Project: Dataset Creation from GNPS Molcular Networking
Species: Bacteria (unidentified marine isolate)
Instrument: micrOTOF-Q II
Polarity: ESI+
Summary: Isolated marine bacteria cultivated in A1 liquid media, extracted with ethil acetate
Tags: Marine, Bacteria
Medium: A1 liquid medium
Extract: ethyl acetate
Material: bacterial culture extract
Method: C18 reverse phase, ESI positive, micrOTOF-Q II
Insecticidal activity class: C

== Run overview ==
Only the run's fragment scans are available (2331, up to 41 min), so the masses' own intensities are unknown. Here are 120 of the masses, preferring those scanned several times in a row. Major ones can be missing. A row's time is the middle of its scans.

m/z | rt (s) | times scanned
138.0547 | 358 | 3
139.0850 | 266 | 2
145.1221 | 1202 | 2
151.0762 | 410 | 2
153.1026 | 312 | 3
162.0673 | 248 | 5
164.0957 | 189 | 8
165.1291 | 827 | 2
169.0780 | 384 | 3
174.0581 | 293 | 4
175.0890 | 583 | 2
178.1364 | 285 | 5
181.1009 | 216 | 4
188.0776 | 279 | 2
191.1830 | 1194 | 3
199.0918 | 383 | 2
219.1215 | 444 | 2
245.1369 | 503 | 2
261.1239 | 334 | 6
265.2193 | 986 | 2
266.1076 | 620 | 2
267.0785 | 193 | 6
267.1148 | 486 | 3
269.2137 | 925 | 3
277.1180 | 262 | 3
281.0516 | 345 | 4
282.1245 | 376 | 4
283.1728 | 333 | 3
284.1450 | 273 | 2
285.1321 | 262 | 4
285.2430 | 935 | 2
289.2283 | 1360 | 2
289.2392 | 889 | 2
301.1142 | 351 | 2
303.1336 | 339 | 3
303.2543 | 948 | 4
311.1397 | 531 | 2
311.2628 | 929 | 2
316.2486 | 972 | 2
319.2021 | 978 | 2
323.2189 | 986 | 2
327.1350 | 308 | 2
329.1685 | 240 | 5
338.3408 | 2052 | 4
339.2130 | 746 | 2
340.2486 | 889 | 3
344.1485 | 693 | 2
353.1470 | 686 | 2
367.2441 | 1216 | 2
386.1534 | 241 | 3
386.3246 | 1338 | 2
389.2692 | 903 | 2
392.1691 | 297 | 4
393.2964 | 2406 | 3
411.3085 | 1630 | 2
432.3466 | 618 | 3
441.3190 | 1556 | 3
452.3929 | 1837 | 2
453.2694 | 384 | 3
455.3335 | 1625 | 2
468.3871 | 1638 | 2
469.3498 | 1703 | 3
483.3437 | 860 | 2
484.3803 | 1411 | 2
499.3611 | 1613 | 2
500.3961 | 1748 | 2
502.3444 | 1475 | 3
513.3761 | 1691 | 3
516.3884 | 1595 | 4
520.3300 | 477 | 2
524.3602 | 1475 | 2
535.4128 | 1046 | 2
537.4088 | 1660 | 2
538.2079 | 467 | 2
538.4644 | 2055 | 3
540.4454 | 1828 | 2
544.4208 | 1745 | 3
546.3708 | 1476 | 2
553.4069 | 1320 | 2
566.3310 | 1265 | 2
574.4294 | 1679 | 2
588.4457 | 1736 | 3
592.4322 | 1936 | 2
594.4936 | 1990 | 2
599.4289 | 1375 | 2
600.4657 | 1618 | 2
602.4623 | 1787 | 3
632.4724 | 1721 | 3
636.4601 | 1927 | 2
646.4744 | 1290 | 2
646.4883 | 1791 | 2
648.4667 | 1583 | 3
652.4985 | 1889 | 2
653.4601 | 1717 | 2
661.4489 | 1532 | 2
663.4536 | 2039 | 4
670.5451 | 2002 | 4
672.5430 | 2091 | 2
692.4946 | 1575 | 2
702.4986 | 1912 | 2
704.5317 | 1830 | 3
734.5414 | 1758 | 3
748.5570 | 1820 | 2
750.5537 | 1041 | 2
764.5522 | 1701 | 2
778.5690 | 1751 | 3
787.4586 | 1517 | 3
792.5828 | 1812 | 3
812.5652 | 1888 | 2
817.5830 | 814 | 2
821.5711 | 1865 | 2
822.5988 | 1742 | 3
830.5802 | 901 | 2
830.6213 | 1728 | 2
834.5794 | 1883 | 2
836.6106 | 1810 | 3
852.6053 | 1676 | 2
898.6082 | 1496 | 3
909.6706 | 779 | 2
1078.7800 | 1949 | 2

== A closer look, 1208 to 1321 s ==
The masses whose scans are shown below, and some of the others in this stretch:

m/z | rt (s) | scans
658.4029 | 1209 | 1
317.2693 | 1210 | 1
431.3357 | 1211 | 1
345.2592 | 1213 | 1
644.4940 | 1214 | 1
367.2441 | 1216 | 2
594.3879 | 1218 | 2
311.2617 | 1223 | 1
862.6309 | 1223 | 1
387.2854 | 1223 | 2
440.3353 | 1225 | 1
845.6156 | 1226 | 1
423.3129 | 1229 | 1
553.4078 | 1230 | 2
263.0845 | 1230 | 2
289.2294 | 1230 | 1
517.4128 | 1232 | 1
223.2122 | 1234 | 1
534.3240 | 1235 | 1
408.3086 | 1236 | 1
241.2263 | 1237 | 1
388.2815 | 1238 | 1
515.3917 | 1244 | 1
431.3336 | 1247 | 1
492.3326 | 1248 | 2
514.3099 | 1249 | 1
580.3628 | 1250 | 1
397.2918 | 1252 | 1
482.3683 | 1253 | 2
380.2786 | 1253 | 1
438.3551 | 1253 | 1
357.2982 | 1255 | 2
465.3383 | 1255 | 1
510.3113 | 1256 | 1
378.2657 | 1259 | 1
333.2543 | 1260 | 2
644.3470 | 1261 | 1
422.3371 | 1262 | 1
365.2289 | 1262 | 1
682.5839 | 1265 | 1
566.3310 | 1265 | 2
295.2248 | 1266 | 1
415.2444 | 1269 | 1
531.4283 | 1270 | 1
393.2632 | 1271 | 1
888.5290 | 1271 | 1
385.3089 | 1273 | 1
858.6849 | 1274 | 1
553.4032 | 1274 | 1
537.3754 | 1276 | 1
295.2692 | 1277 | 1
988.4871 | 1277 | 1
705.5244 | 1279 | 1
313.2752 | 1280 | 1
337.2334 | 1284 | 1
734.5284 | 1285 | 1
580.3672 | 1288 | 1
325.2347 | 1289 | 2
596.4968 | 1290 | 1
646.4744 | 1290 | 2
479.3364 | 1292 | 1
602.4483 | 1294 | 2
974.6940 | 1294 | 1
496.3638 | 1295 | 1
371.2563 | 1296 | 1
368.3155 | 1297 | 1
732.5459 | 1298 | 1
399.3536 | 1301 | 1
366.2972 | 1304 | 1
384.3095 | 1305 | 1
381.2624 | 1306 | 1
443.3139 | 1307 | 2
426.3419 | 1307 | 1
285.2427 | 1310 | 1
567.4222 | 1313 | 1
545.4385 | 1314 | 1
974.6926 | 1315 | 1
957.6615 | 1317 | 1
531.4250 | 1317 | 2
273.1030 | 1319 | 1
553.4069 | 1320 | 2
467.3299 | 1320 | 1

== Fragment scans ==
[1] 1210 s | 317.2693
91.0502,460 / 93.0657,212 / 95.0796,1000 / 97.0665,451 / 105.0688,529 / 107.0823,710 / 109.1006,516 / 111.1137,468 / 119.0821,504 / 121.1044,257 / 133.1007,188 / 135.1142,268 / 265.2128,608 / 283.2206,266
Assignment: Best ion formula, uncertain: C18H37O4+. This scan alone may not settle the call. Some main peaks are unassigned, so the spectrum may be mixed.

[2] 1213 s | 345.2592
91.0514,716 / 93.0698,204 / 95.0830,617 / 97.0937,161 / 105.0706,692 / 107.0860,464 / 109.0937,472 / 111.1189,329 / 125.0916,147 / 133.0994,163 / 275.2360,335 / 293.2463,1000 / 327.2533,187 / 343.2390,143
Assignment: Low-mass fragments fit 107.0860 C8H11+.

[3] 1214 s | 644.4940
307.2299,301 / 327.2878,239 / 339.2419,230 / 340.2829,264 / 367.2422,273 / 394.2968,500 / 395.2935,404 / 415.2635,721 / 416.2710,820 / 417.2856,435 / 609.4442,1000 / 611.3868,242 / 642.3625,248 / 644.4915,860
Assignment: Unknown.

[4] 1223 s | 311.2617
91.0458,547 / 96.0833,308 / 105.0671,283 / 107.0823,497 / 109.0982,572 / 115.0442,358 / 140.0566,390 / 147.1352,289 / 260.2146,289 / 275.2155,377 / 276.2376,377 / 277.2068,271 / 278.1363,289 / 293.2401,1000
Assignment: Unknown.

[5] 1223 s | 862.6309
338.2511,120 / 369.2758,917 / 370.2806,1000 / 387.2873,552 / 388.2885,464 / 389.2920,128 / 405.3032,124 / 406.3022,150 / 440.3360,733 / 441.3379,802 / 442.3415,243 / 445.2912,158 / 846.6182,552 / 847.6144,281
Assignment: Best ion formula, uncertain: C50H88NO10+. Another ion of the same compound would help confirm this. Estimated probability 0.59.
Peaks: 440.3360 C25H46NO5+; 387.2873 C25H39O3+; 369.2758 C25H37O2+; 338.2511 C16H36NO6+

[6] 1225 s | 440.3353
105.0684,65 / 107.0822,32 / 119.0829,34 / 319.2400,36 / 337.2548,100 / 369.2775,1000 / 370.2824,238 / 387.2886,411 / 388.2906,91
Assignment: Composition C25H46NO5+; not identified further. Estimated probability 1.00. Likely class: Steroids and steroid derivatives.
Peaks: 387.2886 C25H39O3+ (loss of 2 H2O + NH3); 369.2775 C25H37O2+; 337.2548 C24H33O+; 105.0684 C8H9+

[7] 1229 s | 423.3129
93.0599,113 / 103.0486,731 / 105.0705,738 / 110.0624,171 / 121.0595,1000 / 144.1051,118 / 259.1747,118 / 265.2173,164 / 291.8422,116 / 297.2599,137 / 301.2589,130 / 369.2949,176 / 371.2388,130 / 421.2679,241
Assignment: Best ion formula, uncertain: C25H43O5+. Another ion of the same compound would help confirm this. Some main peaks are unassigned, so the spectrum may be mixed.

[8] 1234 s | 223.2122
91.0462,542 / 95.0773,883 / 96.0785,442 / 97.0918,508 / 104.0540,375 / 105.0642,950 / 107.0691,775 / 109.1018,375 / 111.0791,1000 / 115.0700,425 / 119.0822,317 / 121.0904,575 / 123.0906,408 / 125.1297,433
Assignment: Unassigned.

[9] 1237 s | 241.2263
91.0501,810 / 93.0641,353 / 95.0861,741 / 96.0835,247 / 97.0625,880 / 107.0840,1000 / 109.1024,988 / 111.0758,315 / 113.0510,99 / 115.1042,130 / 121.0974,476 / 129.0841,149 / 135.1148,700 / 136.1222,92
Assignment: Formula candidates: C14H29N2O+, score 0.17. Low-mass fragments fit 109.1024 C8H13+, 95.0861 C7H11+.

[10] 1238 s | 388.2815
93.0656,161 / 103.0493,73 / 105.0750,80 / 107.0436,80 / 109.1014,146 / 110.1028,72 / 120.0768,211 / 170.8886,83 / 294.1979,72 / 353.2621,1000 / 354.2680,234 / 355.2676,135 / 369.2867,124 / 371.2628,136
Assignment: Low-mass fragments fit 109.1014 C8H13+.

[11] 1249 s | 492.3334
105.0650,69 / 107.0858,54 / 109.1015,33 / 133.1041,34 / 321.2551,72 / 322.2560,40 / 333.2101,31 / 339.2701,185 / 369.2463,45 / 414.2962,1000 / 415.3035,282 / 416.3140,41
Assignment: Likely formula C28H45NO6 ([M+H]+, ion C28H46NO6+). Estimated probability 0.94.
Chance of each structure for C28H45NO6 [M+H]+: CC(=O)OC1CCC2(C)C(CCC3C2CC(O)C2(C)C(C(C)CCC(=O)NCC(=O)O)CCC32)C1 (in silico) (9%); CC(=O)OC1CCC2(C)C(C1)CC(O)C1C2CCC2(C)C(C(C)CCC(=O)NCC(=O)O)CCC12 (in silico) (3%); something else (88%)
Peaks: 416.3140 C26H42NO3+ (loss of C2H4O3); 415.3035 C23H43O6+ (loss of C5H3N); 414.2962 C26H40NO3+ (loss of C2H6O3); 339.2701 C24H35O+; 107.0858 C8H11+

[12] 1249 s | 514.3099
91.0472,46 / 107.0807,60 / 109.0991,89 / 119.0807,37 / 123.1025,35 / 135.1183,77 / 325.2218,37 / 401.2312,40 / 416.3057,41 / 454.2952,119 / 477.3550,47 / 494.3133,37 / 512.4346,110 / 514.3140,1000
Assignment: Likely formula C28H45NO6 ([M+Na]+, ion C28H45NNaO6+). Another ion of the same compound would help confirm this. Estimated probability 0.90.

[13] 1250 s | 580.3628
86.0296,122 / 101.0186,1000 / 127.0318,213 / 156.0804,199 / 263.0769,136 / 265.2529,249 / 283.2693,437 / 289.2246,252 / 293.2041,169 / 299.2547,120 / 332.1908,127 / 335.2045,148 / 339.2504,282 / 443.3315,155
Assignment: No confident match or formula.

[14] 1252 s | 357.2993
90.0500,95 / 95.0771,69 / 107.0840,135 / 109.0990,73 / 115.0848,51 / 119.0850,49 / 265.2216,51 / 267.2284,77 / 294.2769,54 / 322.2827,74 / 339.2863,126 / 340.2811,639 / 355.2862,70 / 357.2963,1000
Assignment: Best ion formula, uncertain: C21H41O4+.

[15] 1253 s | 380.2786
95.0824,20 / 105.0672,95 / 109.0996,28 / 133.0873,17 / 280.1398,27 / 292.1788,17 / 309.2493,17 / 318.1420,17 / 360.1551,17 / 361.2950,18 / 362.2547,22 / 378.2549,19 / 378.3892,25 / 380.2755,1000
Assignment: Best ion formula, uncertain: C20H39NNaO4+. Another ion of the same compound would help confirm this.

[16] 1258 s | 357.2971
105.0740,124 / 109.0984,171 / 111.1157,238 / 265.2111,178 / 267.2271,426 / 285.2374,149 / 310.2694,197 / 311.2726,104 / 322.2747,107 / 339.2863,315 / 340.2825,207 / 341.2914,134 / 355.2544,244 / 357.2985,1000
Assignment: Neutral losses: H2O to 339.2863. Low-mass fragments fit 111.1157 C8H15+.

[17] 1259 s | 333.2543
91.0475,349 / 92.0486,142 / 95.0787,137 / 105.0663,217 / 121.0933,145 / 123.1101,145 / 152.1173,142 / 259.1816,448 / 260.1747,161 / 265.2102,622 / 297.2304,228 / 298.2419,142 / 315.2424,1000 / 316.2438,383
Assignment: Neutral losses: H2O to 315.2424, 2 H2O to 297.2304.

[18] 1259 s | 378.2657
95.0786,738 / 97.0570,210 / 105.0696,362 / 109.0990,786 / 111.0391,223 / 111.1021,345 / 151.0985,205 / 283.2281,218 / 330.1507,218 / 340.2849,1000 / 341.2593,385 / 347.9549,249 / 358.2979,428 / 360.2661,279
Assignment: Unassigned.

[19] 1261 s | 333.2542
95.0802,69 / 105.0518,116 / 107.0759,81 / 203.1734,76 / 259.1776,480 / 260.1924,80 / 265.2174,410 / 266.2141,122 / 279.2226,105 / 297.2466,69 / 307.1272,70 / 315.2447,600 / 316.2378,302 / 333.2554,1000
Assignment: Formula candidates: C20H33N2O2+, score 0.87. Top candidate: [M+H]+ of C20H32N2O2. Assuming C20H33N2O2+: assigned ions: 315.2447 C20H31N2O+, 265.2174 C17H29O2+, 259.1776 C16H23N2O+, 203.1734 C10H23N2O2+.

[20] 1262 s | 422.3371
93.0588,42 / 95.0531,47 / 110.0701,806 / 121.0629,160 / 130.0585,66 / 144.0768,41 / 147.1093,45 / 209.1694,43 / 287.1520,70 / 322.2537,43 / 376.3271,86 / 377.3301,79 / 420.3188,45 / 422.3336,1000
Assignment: Formula candidates: C24H44N3O3+, score 0.22. Neutral losses: CH2O2 to 376.3271.

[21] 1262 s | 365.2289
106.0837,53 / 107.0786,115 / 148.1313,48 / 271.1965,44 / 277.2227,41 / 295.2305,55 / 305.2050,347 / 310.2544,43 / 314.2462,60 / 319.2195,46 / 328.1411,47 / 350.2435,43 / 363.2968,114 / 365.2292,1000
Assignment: Neutral losses: CH2O2 to 319.2195, C2H4O2 to 305.2050. Low-mass fragments fit 148.1313 C7H18NO2+.

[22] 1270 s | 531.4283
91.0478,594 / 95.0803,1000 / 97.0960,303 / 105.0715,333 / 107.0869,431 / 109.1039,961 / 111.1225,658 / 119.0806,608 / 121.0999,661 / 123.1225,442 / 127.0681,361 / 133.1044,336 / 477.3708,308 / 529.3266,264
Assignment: Low-mass fragments fit 107.0869 C8H11+.

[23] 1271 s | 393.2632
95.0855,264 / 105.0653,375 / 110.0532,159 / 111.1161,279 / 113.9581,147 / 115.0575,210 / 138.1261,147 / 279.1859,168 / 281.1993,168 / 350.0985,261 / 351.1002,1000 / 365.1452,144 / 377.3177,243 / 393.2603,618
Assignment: Low-mass fragments fit 111.1161 C8H15+.

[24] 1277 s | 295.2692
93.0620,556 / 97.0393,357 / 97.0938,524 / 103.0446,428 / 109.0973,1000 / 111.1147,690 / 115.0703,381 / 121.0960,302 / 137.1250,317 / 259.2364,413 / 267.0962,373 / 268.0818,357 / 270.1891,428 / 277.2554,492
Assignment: Neutral losses: H2O to 277.2554. Low-mass fragments fit 111.1147 C8H15+.

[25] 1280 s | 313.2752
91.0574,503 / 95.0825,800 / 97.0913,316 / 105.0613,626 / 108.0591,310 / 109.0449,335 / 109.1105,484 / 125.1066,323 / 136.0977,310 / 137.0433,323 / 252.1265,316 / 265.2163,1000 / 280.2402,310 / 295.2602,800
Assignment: Best ion formula, uncertain: C19H37O3+. Some main peaks are unassigned, so the spectrum may be mixed.

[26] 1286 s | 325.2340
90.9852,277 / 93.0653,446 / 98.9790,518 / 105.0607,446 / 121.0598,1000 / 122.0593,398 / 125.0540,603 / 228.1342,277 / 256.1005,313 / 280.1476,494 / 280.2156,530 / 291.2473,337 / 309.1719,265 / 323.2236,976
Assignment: Neutral losses: H2S to 291.2473.

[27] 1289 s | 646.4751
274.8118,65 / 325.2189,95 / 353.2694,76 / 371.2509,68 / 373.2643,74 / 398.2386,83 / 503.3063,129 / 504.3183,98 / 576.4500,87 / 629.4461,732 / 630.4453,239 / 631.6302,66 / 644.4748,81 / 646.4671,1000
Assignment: Formula candidates: C37H64N3O6+, score 0.16. Neutral losses: NH3 to 629.4461.

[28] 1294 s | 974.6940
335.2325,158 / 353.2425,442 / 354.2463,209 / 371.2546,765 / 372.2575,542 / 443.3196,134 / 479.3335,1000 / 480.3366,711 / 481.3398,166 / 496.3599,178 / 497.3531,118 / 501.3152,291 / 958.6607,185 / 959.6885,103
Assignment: Likely formula C28H46O6 ([2M+NH4]+, ion C56H96NO12+). Another ion of the same compound would help confirm this. Estimated probability 0.90.
Peaks: 958.6607 C55H92NO12+ (loss of CH4); 371.2546 C24H35O3+; 353.2425 C24H33O2+; 335.2325 C24H31O+

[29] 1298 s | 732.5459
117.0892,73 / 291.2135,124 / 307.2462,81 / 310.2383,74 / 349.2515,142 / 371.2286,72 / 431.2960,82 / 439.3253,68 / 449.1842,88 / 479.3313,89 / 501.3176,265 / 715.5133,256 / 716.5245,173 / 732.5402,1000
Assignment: Formula candidates: C43H74NO8+, score 0.09. Neutral losses: NH3 to 715.5133.

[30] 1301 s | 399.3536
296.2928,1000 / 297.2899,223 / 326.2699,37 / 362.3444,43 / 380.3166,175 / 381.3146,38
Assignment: Best ion formula, uncertain: C23H47N2O3+. This scan alone may not settle the call. Estimated probability 0.64.
Chance of each structure for C23H46N2O3 [M+H]+: pendecamaine, CCCCCCCCCCCCCCCC(=O)NCCC[N+](C)(C)CC(=O)[O-] (25%); something else (75%)
Peaks: 297.2899 C18H37N2O+; 296.2928 C19H38NO+

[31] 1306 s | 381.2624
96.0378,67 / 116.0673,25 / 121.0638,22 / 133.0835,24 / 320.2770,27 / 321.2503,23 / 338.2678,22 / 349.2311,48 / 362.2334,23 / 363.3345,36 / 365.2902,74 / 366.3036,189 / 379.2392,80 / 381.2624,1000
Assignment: Neutral losses: CH4O to 349.2311.

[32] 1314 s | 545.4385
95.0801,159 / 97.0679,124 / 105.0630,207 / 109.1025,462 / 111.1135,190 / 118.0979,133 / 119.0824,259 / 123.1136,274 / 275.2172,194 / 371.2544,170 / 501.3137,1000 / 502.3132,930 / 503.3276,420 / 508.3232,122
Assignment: Low-mass fragments fit 118.0979 C4H12N3O+, 109.1025 C8H13+.

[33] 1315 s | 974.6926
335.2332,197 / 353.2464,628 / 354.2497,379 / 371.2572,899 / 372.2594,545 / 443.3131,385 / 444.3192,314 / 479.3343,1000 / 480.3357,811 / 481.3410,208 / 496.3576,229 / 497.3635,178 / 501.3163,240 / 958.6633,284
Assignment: Likely formula C28H46O6 ([2M+NH4]+, ion C56H96NO12+). Estimated probability 0.84. Likely class: Steroids and steroid derivatives. Another ion of the same compound would help confirm this.
Peaks: 958.6633 C55H92NO12+ (loss of CH4); 479.3343 C28H47O6+; 443.3131 C28H43O4+; 371.2572 C24H35O3+; 354.2497 C16H36NO7+; 353.2464 C24H33O2+; 335.2332 C24H31O+

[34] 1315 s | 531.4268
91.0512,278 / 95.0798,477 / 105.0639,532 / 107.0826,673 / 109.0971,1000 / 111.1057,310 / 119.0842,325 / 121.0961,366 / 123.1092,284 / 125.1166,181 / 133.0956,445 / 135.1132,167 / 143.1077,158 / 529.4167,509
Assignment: Low-mass fragments fit 143.1077 C8H15O2+, 105.0639 C3H9N2O2+.

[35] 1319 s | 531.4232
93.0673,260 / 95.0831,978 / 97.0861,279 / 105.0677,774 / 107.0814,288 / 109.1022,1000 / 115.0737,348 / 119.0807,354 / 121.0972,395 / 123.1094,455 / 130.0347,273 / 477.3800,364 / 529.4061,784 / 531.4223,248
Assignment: Low-mass fragments fit 109.1022 C8H13+.

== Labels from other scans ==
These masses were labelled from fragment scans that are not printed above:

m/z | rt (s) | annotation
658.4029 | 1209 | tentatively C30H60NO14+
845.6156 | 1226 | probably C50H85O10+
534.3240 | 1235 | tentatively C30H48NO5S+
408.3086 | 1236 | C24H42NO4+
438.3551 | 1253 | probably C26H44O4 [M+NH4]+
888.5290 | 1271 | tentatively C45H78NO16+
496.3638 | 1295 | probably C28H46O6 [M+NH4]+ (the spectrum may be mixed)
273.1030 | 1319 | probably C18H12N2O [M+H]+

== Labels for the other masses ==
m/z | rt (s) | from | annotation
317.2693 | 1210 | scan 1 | tentatively C18H37O4+ (the spectrum may be mixed)
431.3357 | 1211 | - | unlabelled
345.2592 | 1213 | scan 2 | unlabelled
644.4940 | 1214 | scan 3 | unlabelled
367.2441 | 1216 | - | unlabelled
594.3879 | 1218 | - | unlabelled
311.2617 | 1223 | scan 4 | unlabelled
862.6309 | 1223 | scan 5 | tentatively C50H88NO10+
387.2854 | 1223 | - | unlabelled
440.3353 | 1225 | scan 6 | C25H46NO5+
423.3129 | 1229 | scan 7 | tentatively C25H43O5+ (the spectrum may be mixed)
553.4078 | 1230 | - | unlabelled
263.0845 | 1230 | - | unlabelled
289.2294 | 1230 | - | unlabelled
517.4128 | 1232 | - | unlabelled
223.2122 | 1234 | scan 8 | unlabelled
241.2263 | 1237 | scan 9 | unlabelled
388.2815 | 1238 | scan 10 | unlabelled
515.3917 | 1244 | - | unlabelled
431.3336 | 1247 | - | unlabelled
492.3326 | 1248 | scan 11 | probably C28H45NO6 [M+H]+
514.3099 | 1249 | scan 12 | probably C28H45NO6 [M+Na]+
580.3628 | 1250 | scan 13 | unlabelled
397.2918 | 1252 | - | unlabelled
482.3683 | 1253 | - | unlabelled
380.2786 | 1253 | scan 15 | tentatively C20H39NNaO4+
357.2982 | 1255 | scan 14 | tentatively C21H41O4+
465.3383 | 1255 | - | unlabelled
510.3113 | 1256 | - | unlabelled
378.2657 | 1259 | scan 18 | unlabelled
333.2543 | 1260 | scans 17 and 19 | unlabelled
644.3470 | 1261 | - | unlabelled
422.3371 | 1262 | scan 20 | unlabelled
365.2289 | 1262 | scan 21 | unlabelled
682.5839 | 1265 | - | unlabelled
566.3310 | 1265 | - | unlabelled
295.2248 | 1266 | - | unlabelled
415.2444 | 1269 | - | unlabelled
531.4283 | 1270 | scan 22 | unlabelled
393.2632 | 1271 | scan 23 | unlabelled
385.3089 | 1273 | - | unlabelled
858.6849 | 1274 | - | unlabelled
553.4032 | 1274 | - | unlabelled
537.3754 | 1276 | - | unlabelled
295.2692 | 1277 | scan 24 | unlabelled
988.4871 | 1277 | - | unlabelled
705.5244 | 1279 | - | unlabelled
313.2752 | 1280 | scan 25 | tentatively C19H37O3+ (the spectrum may be mixed)
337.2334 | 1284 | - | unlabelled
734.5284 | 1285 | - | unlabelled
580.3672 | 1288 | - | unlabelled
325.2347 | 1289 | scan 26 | unlabelled
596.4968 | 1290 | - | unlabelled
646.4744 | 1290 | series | likely an ethoxylated polymer, one of a series with steps of C2H4O
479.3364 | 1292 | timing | probably [M+H]+ of the molecule that gives 496.3638 (C28H46O6)
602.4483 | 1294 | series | likely an ethoxylated polymer, one of a series with steps of C2H4O
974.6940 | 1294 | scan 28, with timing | probably [2M+NH4]+ of the molecule that gives 496.3638 (C28H46O6)
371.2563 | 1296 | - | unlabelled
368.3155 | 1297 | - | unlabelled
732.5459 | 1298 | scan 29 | unlabelled
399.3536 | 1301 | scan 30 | tentatively C23H47N2O3+
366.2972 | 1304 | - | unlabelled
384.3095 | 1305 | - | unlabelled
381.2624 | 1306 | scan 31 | unlabelled
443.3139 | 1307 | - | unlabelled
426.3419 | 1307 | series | likely an ethoxylated polymer, one of a series with steps of C2H4O
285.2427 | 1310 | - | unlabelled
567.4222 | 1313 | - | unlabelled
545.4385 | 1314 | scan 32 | unlabelled
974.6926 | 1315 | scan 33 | probably C28H46O6 [2M+NH4]+
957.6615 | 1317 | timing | probably [2M+H]+ of the molecule that gives 974.6926 (C28H46O6)
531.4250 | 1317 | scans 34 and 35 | unlabelled
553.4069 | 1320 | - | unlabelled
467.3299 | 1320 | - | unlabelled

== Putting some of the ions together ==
- At 1295 s, 3 masses probably come from one molecule, C28H46O6: 496.3638 [M+NH4]+, 479.3364 [M+H]+ and 974.6940 [2M+NH4]+.
- At 1315 s, 2 masses probably come from one molecule, C28H46O6: 974.6926 [2M+NH4]+ and 957.6615 [2M+H]+.